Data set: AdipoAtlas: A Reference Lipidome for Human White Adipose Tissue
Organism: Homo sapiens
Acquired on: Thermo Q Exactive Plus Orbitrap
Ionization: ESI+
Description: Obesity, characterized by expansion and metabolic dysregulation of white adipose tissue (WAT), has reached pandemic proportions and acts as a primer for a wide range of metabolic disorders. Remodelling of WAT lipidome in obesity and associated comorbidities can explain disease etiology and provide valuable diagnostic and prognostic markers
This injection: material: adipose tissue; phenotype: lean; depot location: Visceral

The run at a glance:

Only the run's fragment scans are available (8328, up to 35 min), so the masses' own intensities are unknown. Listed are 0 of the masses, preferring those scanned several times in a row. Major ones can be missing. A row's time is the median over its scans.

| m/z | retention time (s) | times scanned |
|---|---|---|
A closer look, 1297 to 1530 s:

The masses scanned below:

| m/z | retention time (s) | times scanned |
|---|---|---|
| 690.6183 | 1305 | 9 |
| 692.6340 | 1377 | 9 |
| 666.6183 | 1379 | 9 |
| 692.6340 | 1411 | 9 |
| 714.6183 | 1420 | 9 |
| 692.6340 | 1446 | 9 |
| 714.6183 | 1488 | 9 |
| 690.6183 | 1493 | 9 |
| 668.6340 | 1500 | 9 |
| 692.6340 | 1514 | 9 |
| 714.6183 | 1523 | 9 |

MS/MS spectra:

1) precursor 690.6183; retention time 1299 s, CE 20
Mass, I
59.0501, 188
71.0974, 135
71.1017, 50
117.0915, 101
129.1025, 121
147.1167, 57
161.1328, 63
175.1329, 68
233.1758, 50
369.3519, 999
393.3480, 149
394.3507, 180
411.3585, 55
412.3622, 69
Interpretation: Likely the lipid CE 20:4 (C47H76O2, [M+NH4]+).
Annotated peaks:
  411.3585: C29H47O+
  394.3507: C28H44N+
  393.3480: C29H45+
  369.3519: C27H45+
  161.1328: C12H17+
  147.1167: C11H15+
  117.0915: C6H13O2+
  59.0501: C3H7O+

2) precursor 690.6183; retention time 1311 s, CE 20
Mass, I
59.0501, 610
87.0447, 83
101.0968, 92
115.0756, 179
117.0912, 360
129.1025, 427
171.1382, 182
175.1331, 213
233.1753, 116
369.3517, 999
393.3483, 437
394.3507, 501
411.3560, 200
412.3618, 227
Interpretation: Ion formula C47H80NO2+; adduct and structure open. Likely class: Steroids and steroid derivatives.
Annotated peaks:
  394.3507: C28H44N+
  393.3483: C29H45+
  369.3517: C27H45+
  171.1382: C10H19O2+
  117.0912: C6H13O2+
  115.0756: C6H11O2+
  101.0968: C6H13O+
  87.0447: C4H7O2+
  59.0501: C3H7O+

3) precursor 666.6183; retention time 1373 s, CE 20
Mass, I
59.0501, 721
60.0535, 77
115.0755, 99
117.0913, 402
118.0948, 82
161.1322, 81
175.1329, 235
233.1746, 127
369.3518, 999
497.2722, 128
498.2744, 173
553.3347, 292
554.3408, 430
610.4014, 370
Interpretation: Lipid CE 18:2 (C45H76O2, [M+NH4]+); chains and positions are not fixed.
Annotated peaks:
  369.3518: C27H45+
  161.1322: C12H17+
  117.0913: C6H13O2+
  115.0755: C6H11O2+
  59.0501: C3H7O+

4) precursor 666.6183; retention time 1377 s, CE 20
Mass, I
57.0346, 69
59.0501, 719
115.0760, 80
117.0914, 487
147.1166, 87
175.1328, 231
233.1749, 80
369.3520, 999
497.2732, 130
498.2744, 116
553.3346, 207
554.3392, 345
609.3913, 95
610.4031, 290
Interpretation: C45H80NO2+; most likely C45H76O2 as [M+NH4]+. No structure assigned. Likely class: Steroids and steroid derivatives.
Annotated peaks:
  369.3520: C27H45+
  147.1166: C11H15+
  117.0914: C6H13O2+
  115.0760: C6H11O2+
  59.0501: C3H7O+
  57.0346: C3H5O+

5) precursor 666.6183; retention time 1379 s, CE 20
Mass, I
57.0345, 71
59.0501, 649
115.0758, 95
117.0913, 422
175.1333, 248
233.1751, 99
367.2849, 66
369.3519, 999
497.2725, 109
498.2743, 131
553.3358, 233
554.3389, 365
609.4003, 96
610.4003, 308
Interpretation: Lipid CE 18:2 (C45H76O2, [M+NH4]+); chains and positions are not fixed.
Annotated peaks:
  369.3519: C27H45+
  117.0913: C6H13O2+
  115.0758: C6H11O2+
  59.0501: C3H7O+
  57.0345: C3H5O+

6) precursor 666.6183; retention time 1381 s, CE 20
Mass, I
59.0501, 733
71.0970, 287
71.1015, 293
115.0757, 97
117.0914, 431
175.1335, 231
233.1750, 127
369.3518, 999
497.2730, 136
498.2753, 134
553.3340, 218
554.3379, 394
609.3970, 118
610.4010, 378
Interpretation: Tentative composition C45H80NO2+. Some main peaks are unassigned, so the spectrum may be mixed.

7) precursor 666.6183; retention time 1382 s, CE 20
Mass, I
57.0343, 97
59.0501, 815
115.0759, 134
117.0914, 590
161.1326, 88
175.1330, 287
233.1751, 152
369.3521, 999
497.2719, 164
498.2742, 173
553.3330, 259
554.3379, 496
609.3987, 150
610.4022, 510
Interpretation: C45H80NO2+; most likely C45H76O2 as [M+NH4]+. No structure assigned. Likely class: Steroids and steroid derivatives.
Annotated peaks:
  369.3521: C27H45+
  161.1326: C12H17+
  117.0914: C6H13O2+
  115.0759: C6H11O2+
  59.0501: C3H7O+
  57.0343: C3H5O+

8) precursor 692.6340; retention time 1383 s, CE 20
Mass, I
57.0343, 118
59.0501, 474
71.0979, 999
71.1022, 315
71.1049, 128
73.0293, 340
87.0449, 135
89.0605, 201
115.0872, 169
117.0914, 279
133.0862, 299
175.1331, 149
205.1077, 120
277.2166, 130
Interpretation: Tentative composition C47H82NO2+. Some main peaks are unassigned, so the spectrum may be mixed.

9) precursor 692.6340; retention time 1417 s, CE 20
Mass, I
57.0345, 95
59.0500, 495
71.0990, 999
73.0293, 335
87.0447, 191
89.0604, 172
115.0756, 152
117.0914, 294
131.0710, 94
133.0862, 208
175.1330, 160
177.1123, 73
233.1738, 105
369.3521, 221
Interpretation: Tentative composition C47H82NO2+. Likely class: Steroids and steroid derivatives. This scan alone may not settle the call.
Annotated peaks:
  369.3521: C27H45+
  117.0914: C6H13O2+
  115.0756: C6H11O2+
  87.0447: C4H7O2+
  73.0293: C3H5O2+
  59.0500: C3H7O+
  57.0345: C3H5O+

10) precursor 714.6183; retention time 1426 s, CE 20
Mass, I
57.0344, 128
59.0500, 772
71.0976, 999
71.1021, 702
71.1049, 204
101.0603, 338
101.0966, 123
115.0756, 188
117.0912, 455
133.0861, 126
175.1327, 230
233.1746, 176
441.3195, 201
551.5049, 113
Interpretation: Tentative composition C47H81NNaO2+. This ion alone may not settle the call.
Annotated peaks:
  117.0912: C6H13O2+
  115.0756: C6H11O2+
  101.0966: C6H13O+
  101.0603: C5H9O2+
  59.0500: C3H7O+
  57.0344: C3H5O+

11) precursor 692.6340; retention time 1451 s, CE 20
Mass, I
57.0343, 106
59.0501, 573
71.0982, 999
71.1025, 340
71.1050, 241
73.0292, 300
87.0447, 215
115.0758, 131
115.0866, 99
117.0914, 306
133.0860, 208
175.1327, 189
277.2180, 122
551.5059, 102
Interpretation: Tentative composition C47H82NO2+. This scan alone may not settle the call.

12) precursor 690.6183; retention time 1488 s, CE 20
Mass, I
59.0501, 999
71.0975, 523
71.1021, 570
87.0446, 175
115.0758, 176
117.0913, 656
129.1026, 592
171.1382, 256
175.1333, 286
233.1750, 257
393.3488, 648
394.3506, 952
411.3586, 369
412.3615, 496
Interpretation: Tentative composition C45H81NNaO2+. This ion alone may not settle the call.
Annotated peaks:
  412.3615: C28H46NO+
  394.3506: C28H44N+
  171.1382: C10H19O2+
  117.0913: C6H13O2+
  115.0758: C6H11O2+
  87.0446: C4H7O2+
  59.0501: C3H7O+

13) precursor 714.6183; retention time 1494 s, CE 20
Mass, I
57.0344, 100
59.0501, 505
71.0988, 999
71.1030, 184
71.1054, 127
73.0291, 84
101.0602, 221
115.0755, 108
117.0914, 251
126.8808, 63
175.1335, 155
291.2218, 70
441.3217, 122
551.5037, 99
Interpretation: Tentative composition C47H81NNaO2+. This ion alone may not settle the call. Some main peaks are unassigned, so the spectrum may be mixed.

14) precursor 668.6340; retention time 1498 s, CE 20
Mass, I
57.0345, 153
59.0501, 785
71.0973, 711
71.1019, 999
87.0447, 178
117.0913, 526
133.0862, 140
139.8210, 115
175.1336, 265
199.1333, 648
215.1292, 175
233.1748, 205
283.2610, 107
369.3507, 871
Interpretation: Ion formula C45H82NO2+; adduct and structure open. This scan alone may not settle the call. Some main peaks are unassigned, so the spectrum may be mixed.

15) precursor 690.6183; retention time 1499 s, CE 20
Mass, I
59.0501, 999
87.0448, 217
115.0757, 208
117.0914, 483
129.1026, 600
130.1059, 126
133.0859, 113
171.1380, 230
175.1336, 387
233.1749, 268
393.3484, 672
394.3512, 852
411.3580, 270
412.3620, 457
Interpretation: Ion formula C45H81NNaO2+; adduct and structure open. This ion alone may not settle the call.
Annotated peaks:
  411.3580: C27H48NaO+
  171.1380: C10H19O2+
  117.0914: C6H13O2+
  115.0757: C6H11O2+
  87.0448: C4H7O2+
  59.0501: C3H7O+

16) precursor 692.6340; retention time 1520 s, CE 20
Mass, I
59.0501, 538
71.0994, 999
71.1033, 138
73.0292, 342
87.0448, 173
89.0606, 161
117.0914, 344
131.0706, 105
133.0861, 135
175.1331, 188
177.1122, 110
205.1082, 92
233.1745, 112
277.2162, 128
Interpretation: Tentative composition C47H82NO2+.

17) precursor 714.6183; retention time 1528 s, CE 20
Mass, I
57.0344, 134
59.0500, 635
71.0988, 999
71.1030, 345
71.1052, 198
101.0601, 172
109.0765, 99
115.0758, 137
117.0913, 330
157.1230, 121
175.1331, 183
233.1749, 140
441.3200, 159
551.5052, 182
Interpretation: Tentative composition C47H81NNaO2+. This ion alone may not settle the call.
Annotated peaks:
  117.0913: C6H13O2+
  115.0758: C6H11O2+
  101.0601: C5H9O2+
  59.0500: C3H7O+
  57.0344: C3H5O+

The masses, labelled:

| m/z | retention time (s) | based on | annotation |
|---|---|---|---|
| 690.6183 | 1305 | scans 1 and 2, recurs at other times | likely CE 20:4, C47H76O2 [M+NH4]+ (perhaps background, or a peak's tail) |
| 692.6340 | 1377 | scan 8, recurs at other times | tentatively C47H82NO2+ (the spectrum may be mixed) (perhaps background, or a peak's tail) |
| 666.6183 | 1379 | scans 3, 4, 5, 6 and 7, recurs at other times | CE 18:2, C45H76O2 [M+NH4]+ (perhaps background, or a peak's tail) |
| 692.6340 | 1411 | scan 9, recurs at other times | tentatively C47H82NO2+ (perhaps background, or a peak's tail) |
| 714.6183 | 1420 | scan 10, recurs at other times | tentatively C47H81NNaO2+ (perhaps background, or a peak's tail) |
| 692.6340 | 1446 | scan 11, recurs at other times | tentatively C47H82NO2+ (perhaps background, or a peak's tail) |
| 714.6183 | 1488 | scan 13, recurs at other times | tentatively C47H81NNaO2+ (the spectrum may be mixed) (perhaps background, or a peak's tail) |
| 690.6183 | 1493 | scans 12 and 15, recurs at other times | tentatively C45H81NNaO2+ (perhaps background, or a peak's tail) |
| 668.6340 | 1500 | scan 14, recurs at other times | probably C45H82NO2+ (the spectrum may be mixed) (perhaps background, or a peak's tail) |
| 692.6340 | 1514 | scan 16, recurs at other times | tentatively C47H82NO2+ (perhaps background, or a peak's tail) |
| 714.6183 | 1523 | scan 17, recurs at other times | tentatively C47H81NNaO2+ (perhaps background, or a peak's tail) |